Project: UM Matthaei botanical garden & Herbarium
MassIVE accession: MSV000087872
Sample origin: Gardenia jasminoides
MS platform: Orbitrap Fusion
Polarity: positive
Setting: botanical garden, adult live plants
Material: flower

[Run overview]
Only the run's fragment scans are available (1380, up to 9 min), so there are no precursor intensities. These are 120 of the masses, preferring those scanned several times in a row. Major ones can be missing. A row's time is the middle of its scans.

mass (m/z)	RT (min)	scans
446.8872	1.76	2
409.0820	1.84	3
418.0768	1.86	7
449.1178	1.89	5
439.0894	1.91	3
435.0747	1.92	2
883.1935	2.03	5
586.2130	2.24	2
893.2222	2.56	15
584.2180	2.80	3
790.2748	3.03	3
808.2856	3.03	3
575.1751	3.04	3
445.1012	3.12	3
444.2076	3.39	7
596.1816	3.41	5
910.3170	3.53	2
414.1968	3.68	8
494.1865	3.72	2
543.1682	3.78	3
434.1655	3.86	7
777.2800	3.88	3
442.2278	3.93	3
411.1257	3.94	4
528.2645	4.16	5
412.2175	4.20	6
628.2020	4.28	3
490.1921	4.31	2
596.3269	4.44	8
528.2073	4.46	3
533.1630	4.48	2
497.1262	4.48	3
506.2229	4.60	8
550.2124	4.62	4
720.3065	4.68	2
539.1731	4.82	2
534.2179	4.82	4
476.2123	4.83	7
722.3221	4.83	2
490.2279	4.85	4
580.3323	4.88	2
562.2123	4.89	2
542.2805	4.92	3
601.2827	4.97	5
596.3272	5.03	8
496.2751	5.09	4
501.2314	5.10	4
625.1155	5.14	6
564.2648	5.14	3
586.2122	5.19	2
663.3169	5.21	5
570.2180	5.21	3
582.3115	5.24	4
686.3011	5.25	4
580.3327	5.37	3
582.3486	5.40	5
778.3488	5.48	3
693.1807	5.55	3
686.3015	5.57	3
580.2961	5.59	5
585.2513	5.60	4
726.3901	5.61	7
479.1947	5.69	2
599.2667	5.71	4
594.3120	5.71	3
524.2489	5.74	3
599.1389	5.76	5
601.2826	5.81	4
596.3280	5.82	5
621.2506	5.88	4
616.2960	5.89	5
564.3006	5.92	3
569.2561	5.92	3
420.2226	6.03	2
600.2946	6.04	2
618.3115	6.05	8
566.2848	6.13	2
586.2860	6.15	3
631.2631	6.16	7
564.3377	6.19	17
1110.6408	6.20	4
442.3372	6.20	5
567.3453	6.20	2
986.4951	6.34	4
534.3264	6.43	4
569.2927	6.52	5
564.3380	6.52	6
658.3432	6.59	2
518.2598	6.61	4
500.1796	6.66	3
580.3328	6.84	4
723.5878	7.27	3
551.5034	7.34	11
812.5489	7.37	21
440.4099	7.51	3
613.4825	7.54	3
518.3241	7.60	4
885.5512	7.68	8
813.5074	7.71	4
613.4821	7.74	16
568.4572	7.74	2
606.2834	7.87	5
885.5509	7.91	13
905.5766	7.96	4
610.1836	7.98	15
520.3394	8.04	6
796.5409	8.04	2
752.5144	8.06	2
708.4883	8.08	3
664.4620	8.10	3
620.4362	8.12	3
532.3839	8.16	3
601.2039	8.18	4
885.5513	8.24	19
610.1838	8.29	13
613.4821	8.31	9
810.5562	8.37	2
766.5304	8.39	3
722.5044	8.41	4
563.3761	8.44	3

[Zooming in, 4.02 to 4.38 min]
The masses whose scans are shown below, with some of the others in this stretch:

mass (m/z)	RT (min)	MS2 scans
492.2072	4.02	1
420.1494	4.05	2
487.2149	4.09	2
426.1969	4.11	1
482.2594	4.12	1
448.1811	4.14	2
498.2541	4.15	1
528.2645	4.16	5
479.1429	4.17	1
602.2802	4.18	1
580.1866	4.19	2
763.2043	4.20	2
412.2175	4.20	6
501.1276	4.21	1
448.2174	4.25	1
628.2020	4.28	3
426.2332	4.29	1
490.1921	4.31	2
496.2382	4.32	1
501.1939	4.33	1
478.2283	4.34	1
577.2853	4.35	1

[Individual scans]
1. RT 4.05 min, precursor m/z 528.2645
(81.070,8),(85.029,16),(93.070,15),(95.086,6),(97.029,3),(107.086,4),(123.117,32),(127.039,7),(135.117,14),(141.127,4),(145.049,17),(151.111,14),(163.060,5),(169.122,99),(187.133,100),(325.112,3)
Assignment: C22H42NO13+; most likely C22H38O13 as [M+NH4]+. No structure assigned. Confidence 0.98.
Annotated peaks: 187.133: C10H19O3+; 169.122: C10H17O2+; 163.060: C6H11O5+; 151.111: C10H15O+; 145.049: C6H9O4+; 135.117: C10H15+; 127.039: C6H7O3+; 123.117: C9H15+; 107.086: C8H11+; 95.086: C7H11+; 93.070: C7H9+; 85.029: C4H5O2+; 81.070: C6H9+

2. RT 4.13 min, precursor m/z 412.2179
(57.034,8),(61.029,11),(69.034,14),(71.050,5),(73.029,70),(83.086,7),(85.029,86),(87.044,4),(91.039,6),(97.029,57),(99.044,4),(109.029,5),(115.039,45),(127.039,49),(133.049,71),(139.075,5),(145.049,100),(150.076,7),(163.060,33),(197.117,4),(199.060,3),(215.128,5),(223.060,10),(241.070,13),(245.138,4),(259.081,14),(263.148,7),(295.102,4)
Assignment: Putatively 3-Hexenylvicianoside (C17H30O10, [M+NH4]+): CCC=CCCOC1OC(COC2OCC(O)C(O)C2O)C(O)C(O)C1O Stereochemistry is not determined. Class: Lipids and lipid-like molecules > Fatty Acyls.
Annotated peaks: 295.102: C11H19O9+; 263.148: C12H23O6+; 245.138: C12H21O5+; 223.060: C11H11O5+; 215.128: C11H19O4+; 199.060: C9H11O5+; 197.117: C11H17O3+; 163.060: C6H11O5+; 150.076: C5H12NO4+; 145.049: C6H9O4+; 139.075: C8H11O2+; 133.049: C5H9O4+; 127.039: C6H7O3+; 115.039: C5H7O3+; 109.029: C6H5O2+; 99.044: C5H7O2+; 97.029: C5H5O2+; 91.039: C3H7O3+; 85.029: C4H5O2+; 83.086: C6H11+; 73.029: C3H5O2+; 71.050: C4H7O+; 69.034: C4H5O+; 61.029: C2H5O2+; 57.034: C3H5O+

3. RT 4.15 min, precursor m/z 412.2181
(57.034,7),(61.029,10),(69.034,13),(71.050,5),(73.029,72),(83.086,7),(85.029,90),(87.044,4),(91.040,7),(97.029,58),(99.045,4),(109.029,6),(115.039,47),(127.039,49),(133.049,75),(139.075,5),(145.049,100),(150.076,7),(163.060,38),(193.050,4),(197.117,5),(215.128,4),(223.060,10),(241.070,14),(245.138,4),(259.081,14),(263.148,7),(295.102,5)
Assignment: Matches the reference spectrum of 3-Hexenylvicianoside. Formula C17H30O10, ion [M+NH4]+, structure CCC=CCCOC1OC(COC2OCC(O)C(O)C2O)C(O)C(O)C1O. Stereochemistry is not determined. Belongs to Fatty Acyls.
Annotated peaks: 295.102: C11H19O9+; 245.138: C12H21O5+; 223.060: C11H11O5+; 215.128: C11H19O4+; 197.117: C11H17O3+; 193.050: C10H9O4+; 163.060: C6H11O5+; 150.076: C5H12NO4+; 145.049: C6H9O4+; 139.075: C8H11O2+; 133.049: C5H9O4+; 127.039: C6H7O3+; 115.039: C5H7O3+; 109.029: C6H5O2+; 99.045: C5H7O2+; 97.029: C5H5O2+; 91.040: C3H7O3+; 85.029: C4H5O2+; 83.086: C6H11+; 73.029: C3H5O2+; 71.050: C4H7O+; 69.034: C4H5O+; 61.029: C2H5O2+; 57.034: C3H5O+

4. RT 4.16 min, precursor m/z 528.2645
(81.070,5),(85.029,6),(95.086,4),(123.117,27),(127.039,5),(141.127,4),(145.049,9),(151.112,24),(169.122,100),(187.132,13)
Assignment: C22H42NO13+; most likely C22H38O13 as [M+NH4]+. No structure assigned. Confidence 0.97.
Annotated peaks: 187.132: C10H19O3+; 169.122: C10H17O2+; 151.112: C10H15O+; 145.049: C6H9O4+; 127.039: C6H7O3+; 123.117: C9H15+; 85.029: C4H5O2+; 81.070: C6H9+

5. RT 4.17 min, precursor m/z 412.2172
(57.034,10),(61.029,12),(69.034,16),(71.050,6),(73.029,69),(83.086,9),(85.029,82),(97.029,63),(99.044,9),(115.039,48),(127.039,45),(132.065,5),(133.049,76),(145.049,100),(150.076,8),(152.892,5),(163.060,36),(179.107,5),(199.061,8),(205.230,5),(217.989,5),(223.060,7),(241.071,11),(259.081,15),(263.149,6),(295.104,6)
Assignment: Level 2: 3-Hexenylvicianoside | C17H30O10 | [M+NH4]+ | C1OC(OCC2OC(OCCC=CCC)C(O)C(O)C2O)C(O)C(O)C1O A positional isomer or stereoisomer could give the same spectrum. Compound class: Lipids and lipid-like molecules / Fatty Acyls.
Annotated peaks: 263.149: C12H23O6+; 223.060: C11H11O5+; 179.107: C11H15O2+; 163.060: C6H11O5+; 150.076: C5H12NO4+; 145.049: C6H9O4+; 133.049: C5H9O4+; 127.039: C6H7O3+; 115.039: C5H7O3+; 99.044: C5H7O2+; 97.029: C5H5O2+; 85.029: C4H5O2+; 83.086: C6H11+; 73.029: C3H5O2+; 71.050: C4H7O+; 69.034: C4H5O+; 61.029: C2H5O2+; 57.034: C3H5O+

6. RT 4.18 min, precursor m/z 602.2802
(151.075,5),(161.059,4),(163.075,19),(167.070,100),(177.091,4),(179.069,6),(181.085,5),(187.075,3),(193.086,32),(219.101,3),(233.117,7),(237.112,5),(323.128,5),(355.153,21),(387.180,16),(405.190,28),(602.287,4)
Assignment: Tentatively COc1cc(CC(CO)C(COC2OC(CO)C(O)C(O)C2O)Cc2cc(OC)c(O)c(OC)c2)cc(OC)c1O or a related isomer (C28H40O13, [M+NH4]+). Confidence 0.51. Likely class: Lignan glycosides.
Annotated peaks: 602.287: precursor; 405.190: C22H29O7+; 323.128: C20H19O4+; 237.112: C13H17O4+; 233.117: C14H17O3+; 193.086: C11H13O3+; 181.085: C10H13O3+; 179.069: C10H11O3+; 177.091: C11H13O2+; 167.070: C9H11O3+; 163.075: C10H11O2+; 161.059: C10H9O2+; 151.075: C9H11O2+
Candidates for C28H40O13 [M+NH4]+, with the chance of each: 23% COc1cc(CC(CO)C(COC2OC(CO)C(O)C(O)C2O)Cc2cc(OC)c(O)c(OC)c2)cc(OC)c1O; 4% COCC(Cc1cc(OC)c(O)c(OC)c1)C(COC1OC(CO)C(O)C(O)C1O)Cc1cc(O)c(O)c(OC)c1; 3% COc1cc(CC(CO)C(CO)Cc2cc(OC)c(OC3OC(CO)C(O)C(O)C3O)c(OC)c2)cc(OC)c1O; 70% something else

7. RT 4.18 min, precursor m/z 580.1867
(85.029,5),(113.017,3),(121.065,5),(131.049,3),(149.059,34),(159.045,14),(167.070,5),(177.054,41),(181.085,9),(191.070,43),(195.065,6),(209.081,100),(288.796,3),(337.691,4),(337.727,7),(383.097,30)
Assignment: C23H34NO16+; most likely C23H30O16 as [M+NH4]+. No structure assigned. Confidence 0.99. Likely class: Prenol lipids.
Annotated peaks: 383.097: C17H19O10+; 209.081: C11H13O4+; 195.065: C10H11O4+; 191.070: C11H11O3+; 181.085: C10H13O3+; 177.054: C10H9O3+; 167.070: C9H11O3+; 159.045: C10H7O2+; 149.059: C9H9O2+; 121.065: C8H9O+; 85.029: C4H5O2+

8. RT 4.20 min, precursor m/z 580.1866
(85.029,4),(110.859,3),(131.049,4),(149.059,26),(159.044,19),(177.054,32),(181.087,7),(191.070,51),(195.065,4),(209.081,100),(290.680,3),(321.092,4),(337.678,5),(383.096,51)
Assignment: C23H34NO16+; most likely C23H30O16 as [M+NH4]+. No structure assigned. Confidence 0.99. Likely class: Prenol lipids.
Annotated peaks: 383.096: C17H19O10+; 209.081: C11H13O4+; 191.070: C11H11O3+; 181.087: C10H13O3+; 177.054: C10H9O3+; 159.044: C10H7O2+; 149.059: C9H9O2+

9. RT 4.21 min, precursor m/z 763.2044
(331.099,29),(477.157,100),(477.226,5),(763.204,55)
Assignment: [M+Na]+ of C33H40O19: Clitorin, CC1OC(OCC2OC(Oc3c(-c4ccc(O)cc4)oc4cc(O)cc(O)c4c3=O)C(OC3OC(C)C(O)C(O)C3O)C(O)C2O)C(O)C(O)C1O, or an isomer much like it. Confidence 0.97. Likely class: Flavonoids.
Annotated peaks: 763.204: precursor; 477.157: C18H30NaO13+; 331.099: C12H20NaO9+
Candidates for C33H40O19 [M+Na]+, with the chance of each: 22% Clitorin, CC1OC(OCC2OC(Oc3c(-c4ccc(O)cc4)oc4cc(O)cc(O)c4c3=O)C(OC3OC(C)C(O)C(O)C3O)C(O)C2O)C(O)C(O)C1O; 9% CC1OC(OCC2OC(Oc3c(-c4ccc(O)cc4)oc4cc(O)cc(O)c4c3=O)C(O)C(OC3OC(C)C(O)C(O)C3O)C2O)C(O)C(O)C1O; 69% something else

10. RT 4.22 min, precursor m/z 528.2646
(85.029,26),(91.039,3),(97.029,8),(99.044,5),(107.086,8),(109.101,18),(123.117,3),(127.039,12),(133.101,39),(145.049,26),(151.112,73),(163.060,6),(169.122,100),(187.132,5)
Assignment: C22H42NO13+; most likely C22H38O13 as [M+NH4]+. No structure assigned. Confidence 0.97.
Annotated peaks: 187.132: C10H19O3+; 169.122: C10H17O2+; 163.060: C6H11O5+; 151.112: C10H15O+; 145.049: C6H9O4+; 133.101: C10H13+; 127.039: C6H7O3+; 109.101: C8H13+; 107.086: C8H11+; 99.044: C5H7O2+; 97.029: C5H5O2+; 85.029: C4H5O2+

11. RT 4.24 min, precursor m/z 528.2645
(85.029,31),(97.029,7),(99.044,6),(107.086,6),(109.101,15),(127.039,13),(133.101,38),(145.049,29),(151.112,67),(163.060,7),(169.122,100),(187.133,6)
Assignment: C22H42NO13+; most likely C22H38O13 as [M+NH4]+. No structure assigned. Confidence 0.97.
Annotated peaks: 187.133: C10H19O3+; 169.122: C10H17O2+; 163.060: C6H11O5+; 151.112: C10H15O+; 145.049: C6H9O4+; 133.101: C10H13+; 127.039: C6H7O3+; 109.101: C8H13+; 107.086: C8H11+; 99.044: C5H7O2+; 97.029: C5H5O2+; 85.029: C4H5O2+

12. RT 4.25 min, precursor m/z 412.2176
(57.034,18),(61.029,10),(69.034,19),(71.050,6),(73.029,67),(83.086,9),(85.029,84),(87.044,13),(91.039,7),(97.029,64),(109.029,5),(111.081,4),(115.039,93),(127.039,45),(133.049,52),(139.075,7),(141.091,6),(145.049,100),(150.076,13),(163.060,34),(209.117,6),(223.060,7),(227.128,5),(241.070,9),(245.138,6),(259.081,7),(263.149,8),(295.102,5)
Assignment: Putatively 3-Hexenylvicianoside (C17H30O10, [M+NH4]+): CCC=CCCOC1OC(COC2OCC(O)C(O)C2O)C(O)C(O)C1O A positional isomer or stereoisomer could give the same spectrum. Class: Lipids and lipid-like molecules / Fatty Acyls.
Annotated peaks: 295.102: C11H19O9+; 263.149: C12H23O6+; 245.138: C12H21O5+; 223.060: C11H11O5+; 209.117: C12H17O3+; 163.060: C6H11O5+; 150.076: C5H12NO4+; 145.049: C6H9O4+; 141.091: C8H13O2+; 139.075: C8H11O2+; 133.049: C5H9O4+; 127.039: C6H7O3+; 115.039: C5H7O3+; 111.081: C7H11O+; 109.029: C6H5O2+; 97.029: C5H5O2+; 91.039: C3H7O3+; 85.029: C4H5O2+; 83.086: C6H11+; 73.029: C3H5O2+; 71.050: C4H7O+; 69.034: C4H5O+; 61.029: C2H5O2+; 57.034: C3H5O+

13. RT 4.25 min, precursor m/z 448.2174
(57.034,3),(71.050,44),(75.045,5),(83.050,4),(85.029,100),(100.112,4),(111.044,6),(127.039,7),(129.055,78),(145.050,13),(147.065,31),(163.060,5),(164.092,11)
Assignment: Tentatively CC1OC(OC2C(O)C(CO)OC(OCCc3ccccc3)C2O)C(O)C(O)C1O or a related isomer (C20H30O10, [M+NH4]+). Confidence 0.52. Likely class: Organooxygen compounds.
Annotated peaks: 164.092: C6H14NO4+; 163.060: C6H11O5+; 147.065: C6H11O4+; 145.050: C6H9O4+; 129.055: C6H9O3+; 127.039: C6H7O3+; 111.044: C6H7O2+; 85.029: C4H5O2+; 83.050: C5H7O+; 75.045: C3H7O2+; 71.050: C4H7O+

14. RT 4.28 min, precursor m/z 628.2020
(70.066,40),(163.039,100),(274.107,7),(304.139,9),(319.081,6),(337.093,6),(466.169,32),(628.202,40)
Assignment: C31H34NO13+; most likely C31H33NO13 as [M+H]+. No structure assigned. Confidence 0.74.
Annotated peaks: 628.202: precursor; 466.169: C22H28NO10+; 337.093: C16H17O8+; 319.081: C16H15O7+; 304.139: C13H22NO7+; 274.107: C15H16NO4+; 163.039: C9H7O3+; 70.066: C4H8N+

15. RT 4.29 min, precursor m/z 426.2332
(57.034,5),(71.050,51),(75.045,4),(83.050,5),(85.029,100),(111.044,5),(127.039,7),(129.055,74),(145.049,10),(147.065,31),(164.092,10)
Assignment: C18H36NO10+; most likely C18H32O10 as [M+NH4]+. No structure assigned. Confidence 0.99. Likely class: Fatty Acyls.
Annotated peaks: 164.092: C6H14NO4+; 147.065: C6H11O4+; 145.049: C6H9O4+; 129.055: C6H9O3+; 127.039: C6H7O3+; 111.044: C6H7O2+; 85.029: C4H5O2+; 83.050: C5H7O+; 75.045: C3H7O2+; 71.050: C4H7O+; 57.034: C3H5O+
Candidates for C18H32O10 [M+NH4]+, with the chance of each: 17% CCC=CCCOC1OC(COC2OC(C)C(O)C(O)C2O)C(O)C(O)C1O; 83% something else

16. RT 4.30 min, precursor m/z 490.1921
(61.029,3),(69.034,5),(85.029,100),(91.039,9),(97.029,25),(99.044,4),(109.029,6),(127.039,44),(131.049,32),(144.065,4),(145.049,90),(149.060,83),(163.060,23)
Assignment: Level 3: related to the [M+NH4]+ ion of a known compound, C=CCc1ccc(OC2OC(COC3OC(CO)C(O)C(O)C3O)C(O)C(O)C2O)c(O)c1, with -H2 (-2.0157 Da). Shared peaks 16, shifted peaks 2. Ion C21H32NO12+, neutral C21H28O12. The scaffold is a hypothesis.
Annotated peaks: 163.060: C6H11O5+; 149.060: C9H9O2+; 145.049: C6H9O4+; 131.049: C9H7O+; 127.039: C6H7O3+; 109.029: C6H5O2+; 99.044: C5H7O2+; 97.029: C5H5O2+; 91.039: C3H7O3+; 85.029: C4H5O2+; 69.034: C4H5O+; 61.029: C2H5O2+

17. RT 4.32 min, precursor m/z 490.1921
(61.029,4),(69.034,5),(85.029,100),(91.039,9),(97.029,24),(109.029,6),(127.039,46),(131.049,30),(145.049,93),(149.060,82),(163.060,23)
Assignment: Level 3: related to the [M+NH4]+ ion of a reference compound, C=CCc1ccc(OC2OC(COC3OC(CO)C(O)C(O)C3O)C(O)C(O)C2O)c(O)c1, with -H2 (-2.0157 Da). 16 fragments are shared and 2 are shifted. Likely C21H28O12, observed as [M+NH4]+. Treat the relationship as a lead only.
Annotated peaks: 163.060: C6H11O5+; 149.060: C9H9O2+; 145.049: C6H9O4+; 131.049: C9H7O+; 127.039: C6H7O3+; 109.029: C6H5O2+; 97.029: C5H5O2+; 91.039: C3H7O3+; 85.029: C4H5O2+; 69.034: C4H5O+; 61.029: C2H5O2+

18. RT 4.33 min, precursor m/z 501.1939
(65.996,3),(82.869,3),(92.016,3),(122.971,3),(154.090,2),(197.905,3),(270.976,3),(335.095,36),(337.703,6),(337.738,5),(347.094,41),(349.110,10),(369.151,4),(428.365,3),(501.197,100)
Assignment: Best ion formula, uncertain: C21H34NaO12+. Confidence 0.86.
Annotated peaks: 501.197: precursor; 369.151: C16H26NaO8+; 349.110: C12H22NaO10+; 347.094: C12H20NaO10+; 335.095: C11H20NaO10+

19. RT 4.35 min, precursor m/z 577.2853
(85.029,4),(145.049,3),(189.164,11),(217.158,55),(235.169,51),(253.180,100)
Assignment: Best ion formula, uncertain: C27H45O13+. Confidence 0.89. Likely class: Prenol lipids.
Annotated peaks: 253.180: C15H25O3+; 235.169: C15H23O2+; 217.158: C15H21O+; 189.164: C14H21+; 85.029: C4H5O2+

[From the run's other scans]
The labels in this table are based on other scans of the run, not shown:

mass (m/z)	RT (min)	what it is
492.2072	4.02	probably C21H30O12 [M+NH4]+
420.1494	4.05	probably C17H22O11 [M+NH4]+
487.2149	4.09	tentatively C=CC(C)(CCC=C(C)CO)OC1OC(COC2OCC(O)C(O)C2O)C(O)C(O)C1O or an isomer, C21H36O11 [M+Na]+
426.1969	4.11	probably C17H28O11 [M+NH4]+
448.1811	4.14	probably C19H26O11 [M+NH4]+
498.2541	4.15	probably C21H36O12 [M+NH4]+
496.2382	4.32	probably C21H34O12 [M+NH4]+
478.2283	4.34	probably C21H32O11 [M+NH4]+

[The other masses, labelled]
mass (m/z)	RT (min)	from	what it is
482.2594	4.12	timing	probably [M+NH4]+ of the molecule that gives 487.2149 (C21H36O11)
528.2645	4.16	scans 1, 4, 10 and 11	probably C22H38O13 [M+NH4]+
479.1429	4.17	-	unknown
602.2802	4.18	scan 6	tentatively COc1cc(CC(CO)C(COC2OC(CO)C(O)C(O)C2O)Cc2cc(OC)c(O)c(OC)c2)cc(OC)c1O or an isomer, C28H40O13 [M+NH4]+
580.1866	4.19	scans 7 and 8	probably C23H30O16 [M+NH4]+
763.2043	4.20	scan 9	Clitorin or an isomer, C33H40O19 [M+Na]+
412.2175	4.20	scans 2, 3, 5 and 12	putatively 3-Hexenylvicianoside or an isomer, C17H30O10 [M+NH4]+
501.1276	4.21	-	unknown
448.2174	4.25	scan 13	tentatively CC1OC(OC2C(O)C(CO)OC(OCCc3ccccc3)C2O)C(O)C(O)C1O or an isomer, C20H30O10 [M+NH4]+
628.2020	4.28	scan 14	probably C31H33NO13 [M+H]+
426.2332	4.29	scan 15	probably C18H32O10 [M+NH4]+
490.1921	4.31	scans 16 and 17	probably C21H28O12 [M+NH4]+
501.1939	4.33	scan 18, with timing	probably [M+Na]+ of the molecule that gives 496.2382 (C21H34O12)
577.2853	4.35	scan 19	tentatively C27H45O13+

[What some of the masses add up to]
- At 4.09 min, 2 masses probably come from one molecule, tentatively C=CC(C)(CCC=C(C)CO)OC1OC(COC2OCC(O)C(O)C2O)C(O)C(O)C1O or an isomer (C21H36O11): 487.2149 [M+Na]+ and 482.2594 [M+NH4]+.
- At 4.32 min, 2 masses probably come from one molecule, C21H34O12: 496.2382 [M+NH4]+ and 501.1939 [M+Na]+.